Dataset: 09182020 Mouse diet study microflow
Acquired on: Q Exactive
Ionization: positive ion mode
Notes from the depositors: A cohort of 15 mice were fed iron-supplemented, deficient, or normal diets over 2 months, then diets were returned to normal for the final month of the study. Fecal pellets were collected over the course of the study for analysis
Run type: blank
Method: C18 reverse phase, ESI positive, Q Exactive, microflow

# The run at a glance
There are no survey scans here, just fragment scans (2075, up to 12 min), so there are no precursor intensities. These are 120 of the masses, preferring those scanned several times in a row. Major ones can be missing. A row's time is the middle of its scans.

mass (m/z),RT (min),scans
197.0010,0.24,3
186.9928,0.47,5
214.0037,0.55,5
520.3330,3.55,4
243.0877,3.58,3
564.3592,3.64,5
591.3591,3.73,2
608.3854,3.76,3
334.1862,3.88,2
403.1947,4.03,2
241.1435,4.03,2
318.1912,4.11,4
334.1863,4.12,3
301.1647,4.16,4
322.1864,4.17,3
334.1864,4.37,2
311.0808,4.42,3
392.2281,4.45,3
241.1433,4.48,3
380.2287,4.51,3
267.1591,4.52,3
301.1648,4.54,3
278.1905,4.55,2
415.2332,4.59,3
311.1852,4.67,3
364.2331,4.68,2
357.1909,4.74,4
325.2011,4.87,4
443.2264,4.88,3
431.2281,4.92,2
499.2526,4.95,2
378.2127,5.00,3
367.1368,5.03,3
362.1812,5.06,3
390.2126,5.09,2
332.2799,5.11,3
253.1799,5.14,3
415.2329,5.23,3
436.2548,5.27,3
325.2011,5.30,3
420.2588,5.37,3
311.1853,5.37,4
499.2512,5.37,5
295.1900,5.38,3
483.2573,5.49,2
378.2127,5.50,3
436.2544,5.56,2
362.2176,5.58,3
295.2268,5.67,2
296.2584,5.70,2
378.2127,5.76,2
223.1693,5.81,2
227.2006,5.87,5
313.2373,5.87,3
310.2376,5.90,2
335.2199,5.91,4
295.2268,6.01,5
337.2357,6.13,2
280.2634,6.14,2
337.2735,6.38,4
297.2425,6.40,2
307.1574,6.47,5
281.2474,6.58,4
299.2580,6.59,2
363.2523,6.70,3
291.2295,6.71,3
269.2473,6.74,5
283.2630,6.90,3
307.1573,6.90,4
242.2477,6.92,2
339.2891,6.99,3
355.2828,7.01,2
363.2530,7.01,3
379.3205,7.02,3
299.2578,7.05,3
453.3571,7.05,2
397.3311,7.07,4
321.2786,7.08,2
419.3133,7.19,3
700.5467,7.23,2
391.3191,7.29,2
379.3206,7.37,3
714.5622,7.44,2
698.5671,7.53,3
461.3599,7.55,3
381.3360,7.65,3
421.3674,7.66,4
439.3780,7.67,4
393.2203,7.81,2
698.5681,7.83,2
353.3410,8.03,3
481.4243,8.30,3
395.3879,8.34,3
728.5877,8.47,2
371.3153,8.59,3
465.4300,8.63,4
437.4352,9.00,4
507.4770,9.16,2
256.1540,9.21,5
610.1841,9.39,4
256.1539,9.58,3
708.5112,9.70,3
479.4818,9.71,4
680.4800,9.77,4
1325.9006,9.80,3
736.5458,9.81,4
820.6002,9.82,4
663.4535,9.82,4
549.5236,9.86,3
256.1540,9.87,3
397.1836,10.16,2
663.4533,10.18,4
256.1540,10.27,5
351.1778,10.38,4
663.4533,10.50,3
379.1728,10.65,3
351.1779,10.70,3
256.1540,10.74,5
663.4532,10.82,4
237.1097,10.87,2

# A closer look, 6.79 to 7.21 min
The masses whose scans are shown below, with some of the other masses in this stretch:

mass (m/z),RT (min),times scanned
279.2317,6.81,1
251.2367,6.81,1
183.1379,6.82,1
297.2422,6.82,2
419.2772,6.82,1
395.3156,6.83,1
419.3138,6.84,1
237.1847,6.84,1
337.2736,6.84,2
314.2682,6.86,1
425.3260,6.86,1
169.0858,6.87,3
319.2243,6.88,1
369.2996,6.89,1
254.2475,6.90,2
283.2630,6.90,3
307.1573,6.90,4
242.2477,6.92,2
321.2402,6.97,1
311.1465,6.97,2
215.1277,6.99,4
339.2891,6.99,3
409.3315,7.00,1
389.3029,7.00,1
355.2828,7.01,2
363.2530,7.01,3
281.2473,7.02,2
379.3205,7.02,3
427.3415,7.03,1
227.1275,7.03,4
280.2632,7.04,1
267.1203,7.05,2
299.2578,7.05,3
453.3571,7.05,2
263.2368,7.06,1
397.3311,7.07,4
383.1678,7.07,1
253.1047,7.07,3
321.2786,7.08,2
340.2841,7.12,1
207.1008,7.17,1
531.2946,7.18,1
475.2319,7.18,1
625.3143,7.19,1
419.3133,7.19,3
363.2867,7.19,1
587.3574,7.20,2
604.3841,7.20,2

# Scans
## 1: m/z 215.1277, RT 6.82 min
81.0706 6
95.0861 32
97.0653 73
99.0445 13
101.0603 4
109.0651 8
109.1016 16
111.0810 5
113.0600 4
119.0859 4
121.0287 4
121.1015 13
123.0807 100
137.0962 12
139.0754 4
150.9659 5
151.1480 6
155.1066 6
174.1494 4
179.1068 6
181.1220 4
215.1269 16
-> Composition C11H19O4+; not identified further.
Peaks:
215.1269 C11H19O4+ (precursor)
179.1068 C11H15O2+ (2 H2O lost)
155.1066 C9H15O2+ (C2H4O2 lost)
139.0754 C8H11O2+ (C3H8O2 lost)
119.0859 C9H11+
111.0810 C7H11O+ (C4H8O3 lost)
109.1016 C8H13+ (C3H6O4 lost)
109.0651 C7H9O+ (C4H10O3 lost)
101.0603 C5H9O2+ (C6H10O2 lost)
99.0445 C5H7O2+ (C6H12O2 lost)
97.0653 C6H9O+ (C5H10O3 lost)
95.0861 C7H11+ (C4H8O4 lost)
81.0706 C6H9+ (C5H10O4 lost)

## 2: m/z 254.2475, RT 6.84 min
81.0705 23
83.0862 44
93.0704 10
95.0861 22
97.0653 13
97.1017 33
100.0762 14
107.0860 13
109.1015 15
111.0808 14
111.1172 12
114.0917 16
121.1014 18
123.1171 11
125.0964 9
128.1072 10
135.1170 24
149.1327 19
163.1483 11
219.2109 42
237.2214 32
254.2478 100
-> Composition C16H32NO+; not identified further. Class: Fatty Acyls.
Peaks:
254.2478 C16H32NO+ (precursor)
237.2214 C16H29O+ (NH3 lost)
219.2109 C16H27+ (H2O + NH3 lost)
128.1072 C7H14NO+ (C9H18 lost)
114.0917 C6H12NO+ (C10H20 lost)
111.1172 C8H15+ (C8H17NO lost)
111.0808 C7H11O+ (C9H21N lost)
109.1015 C8H13+ (C8H19NO lost)
107.0860 C8H11+
100.0762 C5H10NO+ (C11H22 lost)
97.1017 C7H13+ (C9H19NO lost)
97.0653 C6H9O+ (C10H23N lost)
95.0861 C7H11+ (C9H21NO lost)
93.0704 C7H9+
83.0862 C6H11+ (C10H21NO lost)
81.0705 C6H9+ (C10H23NO lost)

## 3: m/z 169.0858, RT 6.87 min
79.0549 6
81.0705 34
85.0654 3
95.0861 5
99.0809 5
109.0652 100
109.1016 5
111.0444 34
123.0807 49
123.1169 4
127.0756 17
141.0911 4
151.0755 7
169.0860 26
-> Composition C9H13O3+; not identified further.
Peaks:
169.0860 C9H13O3+ (precursor)
151.0755 C9H11O2+ (H2O lost)
127.0756 C7H11O2+ (C2H2O lost)
111.0444 C6H7O2+ (C3H6O lost)
109.0652 C7H9O+ (C2H4O2 lost)
99.0809 C6H11O+ (C3H2O2 lost)
95.0861 C7H11+ (C2H2O3 lost)
81.0705 C6H9+ (C3H4O3 lost)
79.0549 C6H7+ (C3H6O3 lost)

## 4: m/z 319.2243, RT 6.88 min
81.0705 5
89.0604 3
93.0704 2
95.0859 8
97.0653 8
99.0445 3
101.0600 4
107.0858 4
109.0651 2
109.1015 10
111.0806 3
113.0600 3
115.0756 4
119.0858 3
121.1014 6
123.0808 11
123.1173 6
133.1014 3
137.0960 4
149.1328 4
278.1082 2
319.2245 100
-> By mass alone: 149.1328 C11H17+, 119.0858 C9H11+, 115.0756 C6H11O2+, 113.0600 C6H9O2+, 111.0806 C7H11O+, 109.1015 C8H13+, 109.0651 C7H9O+, 107.0858 C8H11+, 101.0600 C5H9O2+, 99.0445 C5H7O2+, 97.0653 C6H9O+, 95.0859 C7H11+, 93.0704 C7H9+, 89.0604 C4H9O2+, 81.0705 C6H9+. Candidate ion formulas, none certain: C18H32NaO3+ 0.15. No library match.

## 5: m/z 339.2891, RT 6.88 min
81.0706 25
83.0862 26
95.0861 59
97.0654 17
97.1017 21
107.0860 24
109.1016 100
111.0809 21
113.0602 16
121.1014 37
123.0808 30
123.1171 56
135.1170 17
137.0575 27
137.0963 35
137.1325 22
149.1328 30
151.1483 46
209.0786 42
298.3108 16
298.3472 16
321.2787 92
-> Composition C21H39O3+; not identified further.
Peaks:
321.2787 C21H37O2+ (H2O lost)
151.1483 C11H19+ (C10H20O3 lost)
149.1328 C11H17+ (C10H22O3 lost)
137.1325 C10H17+
113.0602 C6H9O2+
111.0809 C7H11O+
109.1016 C8H13+
107.0860 C8H11+
97.1017 C7H13+
97.0654 C6H9O+
95.0861 C7H11+
83.0862 C6H11+
81.0706 C6H9+

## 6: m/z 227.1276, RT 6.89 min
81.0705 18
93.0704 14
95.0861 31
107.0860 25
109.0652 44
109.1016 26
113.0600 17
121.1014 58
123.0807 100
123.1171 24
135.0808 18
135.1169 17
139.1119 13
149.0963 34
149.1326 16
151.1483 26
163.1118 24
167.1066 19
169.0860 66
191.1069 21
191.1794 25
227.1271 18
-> Likely formula C12H18O4 ([M+H]+, ion C12H19O4+).
Peaks:
227.1271 C12H19O4+ (precursor)
191.1069 C12H15O2+ (2 H2O lost)
169.0860 C9H13O3+ (C3H6O lost)
167.1066 C10H15O2+ (C2H4O2 lost)
163.1118 C11H15O+ (CH2O2 + H2O lost)
149.1326 C11H17+ (CH2O4 lost)
149.0963 C10H13O+ (C2H6O3 lost)
139.1119 C9H15O+ (C3H4O3 lost)
135.0808 C9H11O+ (C3H8O3 lost)
113.0600 C6H9O2+ (C6H10O2 lost)
109.1016 C8H13+ (C4H6O4 lost)
109.0652 C7H9O+ (C5H10O3 lost)
107.0860 C8H11+ (C4H8O4 lost)
95.0861 C7H11+ (C5H8O4 lost)
93.0704 C7H9+ (C5H10O4 lost)
81.0705 C6H9+ (C6H10O4 lost)

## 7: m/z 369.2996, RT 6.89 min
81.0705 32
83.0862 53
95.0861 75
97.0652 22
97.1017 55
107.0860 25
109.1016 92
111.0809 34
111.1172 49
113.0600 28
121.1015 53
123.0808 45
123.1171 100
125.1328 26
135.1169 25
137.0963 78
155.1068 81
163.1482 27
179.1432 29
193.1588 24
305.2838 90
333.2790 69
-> Composition C22H41O4+; not identified further.
Peaks:
333.2790 C22H37O2+ (2 H2O lost)
305.2838 C21H37O+ (CH2O2 + H2O lost)
193.1588 C13H21O+ (C9H20O3 lost)
179.1432 C12H19O+ (C10H22O3 lost)
163.1482 C12H19+
155.1068 C9H15O2+
125.1328 C9H17+
113.0600 C6H9O2+
111.1172 C8H15+
111.0809 C7H11O+
109.1016 C8H13+
107.0860 C8H11+
97.1017 C7H13+
97.0652 C6H9O+
95.0861 C7H11+
83.0862 C6H11+
81.0705 C6H9+

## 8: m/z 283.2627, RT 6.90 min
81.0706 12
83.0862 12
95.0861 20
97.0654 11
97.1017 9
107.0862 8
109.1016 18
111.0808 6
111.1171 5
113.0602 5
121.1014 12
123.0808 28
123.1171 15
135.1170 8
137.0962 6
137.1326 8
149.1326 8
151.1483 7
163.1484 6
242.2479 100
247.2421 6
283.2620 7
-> Likely formula C18H34O2 ([M+H]+, ion C18H35O2+). This scan alone may not settle the call.
Peaks:
283.2620 C18H35O2+ (precursor)
247.2421 C18H31+ (2 H2O lost)
151.1483 C11H19+ (C7H16O2 lost)
149.1326 C11H17+
137.1326 C10H17+ (C8H18O2 lost)
113.0602 C6H9O2+ (C12H26 lost)
111.1171 C8H15+ (C10H20O2 lost)
111.0808 C7H11O+ (C11H24O lost)
109.1016 C8H13+ (C10H22O2 lost)
107.0862 C8H11+
97.1017 C7H13+ (C11H22O2 lost)
97.0654 C6H9O+ (C12H26O lost)
95.0861 C7H11+ (C11H24O2 lost)
83.0862 C6H11+
81.0706 C6H9+

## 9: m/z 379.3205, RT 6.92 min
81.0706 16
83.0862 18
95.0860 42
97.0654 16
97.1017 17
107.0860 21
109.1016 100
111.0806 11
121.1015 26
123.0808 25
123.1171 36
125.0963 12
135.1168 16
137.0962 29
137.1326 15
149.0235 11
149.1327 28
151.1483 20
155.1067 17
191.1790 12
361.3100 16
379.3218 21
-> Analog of FA 20:2; mass difference +70.0419, +C4H6O. (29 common, 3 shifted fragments) So [M+H]+ of C24H42O3. Treat the relationship as a lead only.
Peaks:
379.3218 C24H43O3+ (precursor)
361.3100 C24H41O2+ (H2O lost)
155.1067 C9H15O2+
151.1483 C11H19+
149.1327 C11H17+
137.1326 C10H17+
111.0806 C7H11O+
109.1016 C8H13+
107.0860 C8H11+
97.1017 C7H13+
97.0654 C6H9O+
95.0860 C7H11+
83.0862 C6H11+
81.0706 C6H9+

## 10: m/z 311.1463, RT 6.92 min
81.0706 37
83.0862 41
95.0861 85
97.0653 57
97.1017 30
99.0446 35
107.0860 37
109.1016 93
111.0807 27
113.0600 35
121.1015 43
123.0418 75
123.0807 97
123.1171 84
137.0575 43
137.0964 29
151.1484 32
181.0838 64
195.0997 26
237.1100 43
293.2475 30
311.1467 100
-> Ion formula probably C14H24NaO6+. This scan alone may not settle the call.
Peaks:
311.1467 C14H24NaO6+ (precursor)
237.1100 C11H18NaO4+ (C3H6O2 lost)
195.0997 C9H16NaO3+ (C5H8O3 lost)
181.0838 C8H14NaO3+ (C6H10O3 lost)
151.1484 C11H19+ (C3H5NaO6 lost)
137.0575 C6H10NaO2+ (C8H14O4 lost)
113.0600 C6H9O2+ (C8H15NaO4 lost)
111.0807 C7H11O+
109.1016 C8H13+
107.0860 C8H11+
99.0446 C5H7O2+
97.1017 C7H13+
97.0653 C6H9O+
95.0861 C7H11+
83.0862 C6H11+
81.0706 C6H9+

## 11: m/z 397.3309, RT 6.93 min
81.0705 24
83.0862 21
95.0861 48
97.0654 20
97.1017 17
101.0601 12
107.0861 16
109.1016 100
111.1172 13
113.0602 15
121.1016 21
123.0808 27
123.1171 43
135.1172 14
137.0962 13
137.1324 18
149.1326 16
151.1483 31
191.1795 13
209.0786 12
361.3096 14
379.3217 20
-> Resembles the [M+H]+ spectrum of FA 20:2 (m/z 309.2788); the precursor differs by +C4H8O2. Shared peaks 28, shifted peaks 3. Ion C24H45O4+, neutral C24H44O4. The formula is firmer than the structure.
Peaks:
379.3217 C24H43O3+ (H2O lost)
191.1795 C14H23+
151.1483 C11H19+
149.1326 C11H17+
137.1324 C10H17+
111.1172 C8H15+
109.1016 C8H13+
107.0861 C8H11+
97.1017 C7H13+
97.0654 C6H9O+
95.0861 C7H11+
83.0862 C6H11+
81.0705 C6H9+

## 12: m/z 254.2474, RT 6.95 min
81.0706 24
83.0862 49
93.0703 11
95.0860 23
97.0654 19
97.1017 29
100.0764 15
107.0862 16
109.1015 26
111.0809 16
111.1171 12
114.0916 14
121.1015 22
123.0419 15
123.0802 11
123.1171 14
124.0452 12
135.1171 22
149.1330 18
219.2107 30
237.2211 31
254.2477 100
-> Composition C16H32NO+; not identified further.
Peaks:
254.2477 C16H32NO+ (precursor)
237.2211 C16H29O+ (NH3 lost)
219.2107 C16H27+ (H2O + NH3 lost)
114.0916 C6H12NO+ (C10H20 lost)
111.1171 C8H15+ (C8H17NO lost)
111.0809 C7H11O+ (C9H21N lost)
109.1015 C8H13+ (C8H19NO lost)
107.0862 C8H11+
100.0764 C5H10NO+ (C11H22 lost)
97.1017 C7H13+ (C9H19NO lost)
97.0654 C6H9O+ (C10H23N lost)
95.0860 C7H11+ (C9H21NO lost)
93.0703 C7H9+
83.0862 C6H11+ (C10H21NO lost)
81.0706 C6H9+ (C10H23NO lost)

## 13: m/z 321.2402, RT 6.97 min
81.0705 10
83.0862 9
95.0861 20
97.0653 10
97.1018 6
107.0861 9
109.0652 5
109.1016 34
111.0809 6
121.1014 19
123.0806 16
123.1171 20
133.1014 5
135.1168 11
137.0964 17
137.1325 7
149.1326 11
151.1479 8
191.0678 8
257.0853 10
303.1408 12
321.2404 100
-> Likely formula C18H34O3 ([M+Na]+, ion C18H34NaO3+). This ion alone may not settle the call.
Peaks:
321.2404 C18H34NaO3+ (precursor)
151.1479 C11H19+ (C7H15NaO3 lost)
149.1326 C11H17+
137.1325 C10H17+ (C8H17NaO3 lost)
133.1014 C10H13+
111.0809 C7H11O+
109.1016 C8H13+
109.0652 C7H9O+
107.0861 C8H11+
97.1018 C7H13+
97.0653 C6H9O+
95.0861 C7H11+
83.0862 C6H11+
81.0705 C6H9+

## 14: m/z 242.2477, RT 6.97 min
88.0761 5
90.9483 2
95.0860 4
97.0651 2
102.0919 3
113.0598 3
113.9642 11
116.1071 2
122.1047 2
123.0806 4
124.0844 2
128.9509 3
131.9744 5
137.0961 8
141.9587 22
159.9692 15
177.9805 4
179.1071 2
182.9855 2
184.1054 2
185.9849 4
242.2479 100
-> By mass alone: 116.1071 C6H14NO+, 102.0919 C5H12NO+, 88.0761 C4H10NO+. Formula: undetermined. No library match.

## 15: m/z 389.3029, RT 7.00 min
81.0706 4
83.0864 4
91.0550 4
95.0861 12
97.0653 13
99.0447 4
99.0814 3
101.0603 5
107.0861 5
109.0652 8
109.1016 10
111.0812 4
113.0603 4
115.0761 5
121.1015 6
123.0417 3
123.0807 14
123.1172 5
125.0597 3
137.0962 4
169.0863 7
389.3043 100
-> By mass alone: 115.0761 C6H11O2+, 113.0603 C6H9O2+, 111.0812 C7H11O+, 109.1016 C8H13+, 109.0652 C7H9O+, 107.0861 C8H11+, 101.0603 C5H9O2+, 99.0814 C6H11O+, 99.0447 C5H7O2+, 97.0653 C6H9O+, 95.0861 C7H11+, 91.0550 C7H7+, 83.0864 C6H11+, 81.0706 C6H9+. Candidate ion formulas, none certain: C23H42NaO3+ 0.18. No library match.

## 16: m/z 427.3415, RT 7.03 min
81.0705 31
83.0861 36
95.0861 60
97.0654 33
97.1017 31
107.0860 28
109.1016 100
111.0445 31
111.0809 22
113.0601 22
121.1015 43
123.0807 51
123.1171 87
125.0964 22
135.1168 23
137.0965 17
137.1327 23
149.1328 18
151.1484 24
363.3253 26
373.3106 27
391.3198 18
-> Likely formula C25H46O5 ([M+H]+, ion C25H47O5+).
Peaks:
373.3106 C25H41O2+ (3 H2O lost)
151.1484 C11H19+
149.1328 C11H17+
137.1327 C10H17+
113.0601 C6H9O2+
111.0809 C7H11O+
111.0445 C6H7O2+
109.1016 C8H13+
107.0860 C8H11+
97.1017 C7H13+
97.0654 C6H9O+
95.0861 C7H11+
83.0861 C6H11+
81.0705 C6H9+

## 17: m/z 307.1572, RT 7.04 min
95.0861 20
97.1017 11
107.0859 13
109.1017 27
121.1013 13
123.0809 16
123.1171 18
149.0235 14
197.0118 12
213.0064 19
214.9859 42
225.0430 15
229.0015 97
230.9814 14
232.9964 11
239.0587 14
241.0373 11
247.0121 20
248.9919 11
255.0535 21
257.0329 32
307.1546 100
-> By mass alone: 109.1017 C8H13+, 107.0859 C8H11+, 97.1017 C7H13+, 95.0861 C7H11+. Formula: undetermined. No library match.

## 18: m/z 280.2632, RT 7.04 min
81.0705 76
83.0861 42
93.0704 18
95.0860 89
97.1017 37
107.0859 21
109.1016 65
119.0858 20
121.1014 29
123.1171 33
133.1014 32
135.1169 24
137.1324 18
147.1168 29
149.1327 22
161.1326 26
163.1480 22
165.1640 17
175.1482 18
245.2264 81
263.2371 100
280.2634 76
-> Composition C18H34NO+; not identified further. Class: Fatty Acyls.
Peaks:
280.2634 C18H34NO+ (precursor)
263.2371 C18H31O+ (NH3 lost)
245.2264 C18H29+ (H2O + NH3 lost)
165.1640 C12H21+ (C6H13NO lost)
163.1480 C12H19+ (C6H15NO lost)
149.1327 C11H17+ (C7H17NO lost)
147.1168 C11H15+
137.1324 C10H17+ (C8H17NO lost)
133.1014 C10H13+
119.0858 C9H11+
109.1016 C8H13+ (C10H21NO lost)
107.0859 C8H11+ (C10H23NO lost)
97.1017 C7H13+ (C11H21NO lost)
95.0860 C7H11+ (C11H23NO lost)
93.0704 C7H9+ (C11H25NO lost)
83.0861 C6H11+ (C12H23NO lost)
81.0705 C6H9+ (C12H25NO lost)

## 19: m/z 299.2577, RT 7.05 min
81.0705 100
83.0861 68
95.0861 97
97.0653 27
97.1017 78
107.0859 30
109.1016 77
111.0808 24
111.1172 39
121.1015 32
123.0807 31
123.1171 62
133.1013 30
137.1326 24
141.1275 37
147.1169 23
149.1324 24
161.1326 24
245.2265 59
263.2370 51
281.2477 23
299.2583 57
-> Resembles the [M+H]+ spectrum of FA 18:2 (m/z 281.2475); the precursor differs by +H2O. 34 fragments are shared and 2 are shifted. Ion formula C18H35O3+. Likely change: water added: a hydrated form, or a less dehydrated ion of the same compound. The link is tentative.
Peaks:
299.2583 C18H35O3+ (precursor)
281.2477 C18H33O2+ (H2O lost)
263.2370 C18H31O+ (2 H2O lost)
245.2265 C18H29+ (3 H2O lost)
161.1326 C12H17+
149.1324 C11H17+
147.1169 C11H15+
141.1275 C9H17O+ (C9H18O2 lost)
137.1326 C10H17+ (C8H18O3 lost)
133.1013 C10H13+
111.1172 C8H15+ (C10H20O3 lost)
111.0808 C7H11O+ (C11H24O2 lost)
109.1016 C8H13+ (C10H22O3 lost)
107.0859 C8H11+
97.1017 C7H13+
97.0653 C6H9O+
95.0861 C7H11+
83.0861 C6H11+
81.0705 C6H9+

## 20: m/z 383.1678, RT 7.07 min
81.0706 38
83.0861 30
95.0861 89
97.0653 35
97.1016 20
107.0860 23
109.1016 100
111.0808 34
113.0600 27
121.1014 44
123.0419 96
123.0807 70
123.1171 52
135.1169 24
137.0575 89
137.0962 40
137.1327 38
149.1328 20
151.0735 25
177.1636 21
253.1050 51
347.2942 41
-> Ion formula probably C17H28NaO8+. This scan alone may not settle the call.
Peaks:
253.1050 C11H18NaO5+ (C6H10O3 lost)
177.1636 C13H21+
151.0735 C7H12NaO2+
149.1328 C11H17+
137.1327 C10H17+
137.0575 C6H10NaO2+
113.0600 C6H9O2+
111.0808 C7H11O+
109.1016 C8H13+
107.0860 C8H11+
97.1016 C7H13+
97.0653 C6H9O+
95.0861 C7H11+
83.0861 C6H11+
81.0706 C6H9+

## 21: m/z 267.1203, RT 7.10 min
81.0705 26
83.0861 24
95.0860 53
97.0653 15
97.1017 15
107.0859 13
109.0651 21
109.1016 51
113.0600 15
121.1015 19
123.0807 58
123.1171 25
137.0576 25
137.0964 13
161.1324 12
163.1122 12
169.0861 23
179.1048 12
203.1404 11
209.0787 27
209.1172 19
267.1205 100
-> Likely formula C12H20O5 ([M+Na]+, ion C12H20NaO5+).
Peaks:
267.1205 C12H20NaO5+ (precursor)
209.1172 C12H17O3+
209.0787 C9H14NaO4+ (C3H6O lost)
179.1048 C9H16NaO2+ (C3H4O3 lost)
169.0861 C9H13O3+ (C3H7NaO2 lost)
163.1122 C11H15O+
137.0576 C6H10NaO2+ (C6H10O3 lost)
113.0600 C6H9O2+ (C6H11NaO3 lost)
109.1016 C8H13+ (C4H7NaO5 lost)
109.0651 C7H9O+ (C5H11NaO4 lost)
107.0859 C8H11+ (C4H9NaO5 lost)
97.1017 C7H13+ (C5H7NaO5 lost)
97.0653 C6H9O+ (C6H11NaO4 lost)
95.0860 C7H11+ (C5H9NaO5 lost)
83.0861 C6H11+ (C6H9NaO5 lost)
81.0705 C6H9+ (C6H11NaO5 lost)

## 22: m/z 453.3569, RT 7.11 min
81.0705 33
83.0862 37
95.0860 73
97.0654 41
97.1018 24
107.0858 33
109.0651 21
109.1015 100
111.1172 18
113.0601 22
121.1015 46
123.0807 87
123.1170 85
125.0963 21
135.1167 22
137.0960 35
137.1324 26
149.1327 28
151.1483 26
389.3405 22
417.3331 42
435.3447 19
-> Composition C27H49O5+; not identified further.
Peaks:
151.1483 C11H19+
149.1327 C11H17+
137.1324 C10H17+
113.0601 C6H9O2+
111.1172 C8H15+
109.1015 C8H13+
109.0651 C7H9O+
107.0858 C8H11+
97.1018 C7H13+
97.0654 C6H9O+
95.0860 C7H11+
83.0862 C6H11+
81.0705 C6H9+

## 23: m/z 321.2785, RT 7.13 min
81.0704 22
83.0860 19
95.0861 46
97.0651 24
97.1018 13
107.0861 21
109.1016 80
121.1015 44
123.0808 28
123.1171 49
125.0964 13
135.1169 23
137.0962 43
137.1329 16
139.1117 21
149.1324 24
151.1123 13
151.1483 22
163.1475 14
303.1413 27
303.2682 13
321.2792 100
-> Composition C21H37O2+; not identified further.
Peaks:
321.2792 C21H37O2+ (precursor)
303.2682 C21H35O+ (H2O lost)
151.1483 C11H19+ (C10H18O2 lost)
151.1123 C10H15O+ (C11H22O lost)
149.1324 C11H17+ (C10H20O2 lost)
139.1117 C9H15O+ (C12H22O lost)
137.1329 C10H17+ (C11H20O2 lost)
109.1016 C8H13+
107.0861 C8H11+
97.1018 C7H13+
97.0651 C6H9O+
95.0861 C7H11+
83.0860 C6H11+
81.0704 C6H9+

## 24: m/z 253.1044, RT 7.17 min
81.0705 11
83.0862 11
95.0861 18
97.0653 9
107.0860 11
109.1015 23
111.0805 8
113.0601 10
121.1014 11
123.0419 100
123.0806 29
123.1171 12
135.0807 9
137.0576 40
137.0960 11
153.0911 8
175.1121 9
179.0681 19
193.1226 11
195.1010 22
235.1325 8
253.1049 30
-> Ion formula probably C11H18NaO5+.
Peaks:
253.1049 C11H18NaO5+ (precursor)
179.0681 C8H12NaO3+ (C3H6O2 lost)
153.0911 C9H13O2+ (C2H5NaO3 lost)
137.0576 C6H10NaO2+ (C5H8O3 lost)
135.0807 C9H11O+
113.0601 C6H9O2+ (C5H9NaO3 lost)
111.0805 C7H11O+ (C4H7NaO4 lost)
109.1015 C8H13+ (C3H5NaO5 lost)
107.0860 C8H11+ (C3H7NaO5 lost)
97.0653 C6H9O+ (C5H9NaO4 lost)
95.0861 C7H11+ (C4H7NaO5 lost)
83.0862 C6H11+ (C5H7NaO5 lost)
81.0705 C6H9+ (C5H9NaO5 lost)

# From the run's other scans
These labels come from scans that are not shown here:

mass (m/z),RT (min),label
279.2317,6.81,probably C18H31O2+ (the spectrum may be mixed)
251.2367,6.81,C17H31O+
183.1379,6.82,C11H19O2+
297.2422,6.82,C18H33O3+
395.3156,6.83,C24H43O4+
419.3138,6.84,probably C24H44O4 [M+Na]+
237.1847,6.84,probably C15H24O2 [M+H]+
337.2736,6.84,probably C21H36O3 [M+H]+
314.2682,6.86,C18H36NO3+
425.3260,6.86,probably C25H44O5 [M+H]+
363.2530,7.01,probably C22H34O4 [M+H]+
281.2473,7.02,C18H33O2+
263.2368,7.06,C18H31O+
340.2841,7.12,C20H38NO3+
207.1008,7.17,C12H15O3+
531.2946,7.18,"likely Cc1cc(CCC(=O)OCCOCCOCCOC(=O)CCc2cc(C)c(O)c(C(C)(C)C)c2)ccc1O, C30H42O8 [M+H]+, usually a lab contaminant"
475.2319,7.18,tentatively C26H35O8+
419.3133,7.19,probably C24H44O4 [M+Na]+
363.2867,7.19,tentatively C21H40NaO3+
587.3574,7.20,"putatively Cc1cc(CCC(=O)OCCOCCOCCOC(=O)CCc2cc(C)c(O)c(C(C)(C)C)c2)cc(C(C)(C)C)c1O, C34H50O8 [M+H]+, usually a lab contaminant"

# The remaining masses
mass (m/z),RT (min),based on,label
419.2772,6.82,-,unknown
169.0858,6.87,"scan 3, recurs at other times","C9H13O3+ (perhaps background, or a peak's tail)"
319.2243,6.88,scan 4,unknown
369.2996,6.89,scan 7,C22H41O4+
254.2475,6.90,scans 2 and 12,C16H32NO+
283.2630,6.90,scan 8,probably C18H34O2 [M+H]+
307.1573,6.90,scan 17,unknown
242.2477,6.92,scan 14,unknown
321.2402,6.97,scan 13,probably C18H34O3 [M+Na]+
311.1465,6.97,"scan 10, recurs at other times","tentatively C14H24NaO6+ (perhaps background, or a peak's tail)"
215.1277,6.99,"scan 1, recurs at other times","C11H19O4+ (perhaps background, or a peak's tail)"
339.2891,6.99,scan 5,C21H39O3+
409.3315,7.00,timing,probably [M+H-H2O]+ of the molecule that gives 427.3415 (C25H46O5)
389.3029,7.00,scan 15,unknown
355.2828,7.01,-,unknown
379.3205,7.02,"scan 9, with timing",probably [M+H-H2O]+ of the molecule that gives 397.3311 (C24H44O4)
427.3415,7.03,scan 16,probably C25H46O5 [M+H]+
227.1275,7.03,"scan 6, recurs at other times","probably C12H18O4 [M+H]+ (perhaps background, or a peak's tail)"
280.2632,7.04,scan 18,C18H34NO+
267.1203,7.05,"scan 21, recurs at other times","probably C12H20O5 [M+Na]+ (perhaps background, or a peak's tail)"
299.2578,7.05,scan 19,C18H35O3+
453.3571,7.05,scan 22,C27H49O5+
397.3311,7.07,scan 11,probably C24H44O4 [M+H]+
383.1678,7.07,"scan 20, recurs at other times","tentatively C17H28NaO8+ (perhaps background, or a peak's tail)"
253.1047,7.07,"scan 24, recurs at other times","tentatively C11H18NaO5+ (perhaps background, or a peak's tail)"
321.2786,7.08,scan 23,C21H37O2+
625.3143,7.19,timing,"probably [M+K]+ of the molecule that gives 587.3574 (C34H50O8), usually a lab contaminant"
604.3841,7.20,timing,"probably [M+NH4]+ of the molecule that gives 587.3574 (C34H50O8), usually a lab contaminant"

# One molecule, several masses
- At 7.03 min, 2 masses probably come from one molecule, C25H46O5: 427.3415 [M+H]+ and 409.3315 [M+H-H2O]+.
- At 7.07 min, 2 masses probably come from one molecule, C24H44O4: 397.3311 [M+H]+ and 379.3205 [M+H-H2O]+.
- At 7.20 min, 3 masses probably come from one molecule, putatively Cc1cc(CCC(=O)OCCOCCOCCOC(=O)CCc2cc(C)c(O)c(C(C)(C)C)c2)cc(C(C)(C)C)c1O (C34H50O8), usually a lab contaminant: 587.3574 [M+H]+, 604.3841 [M+NH4]+ and 625.3143 [M+K]+.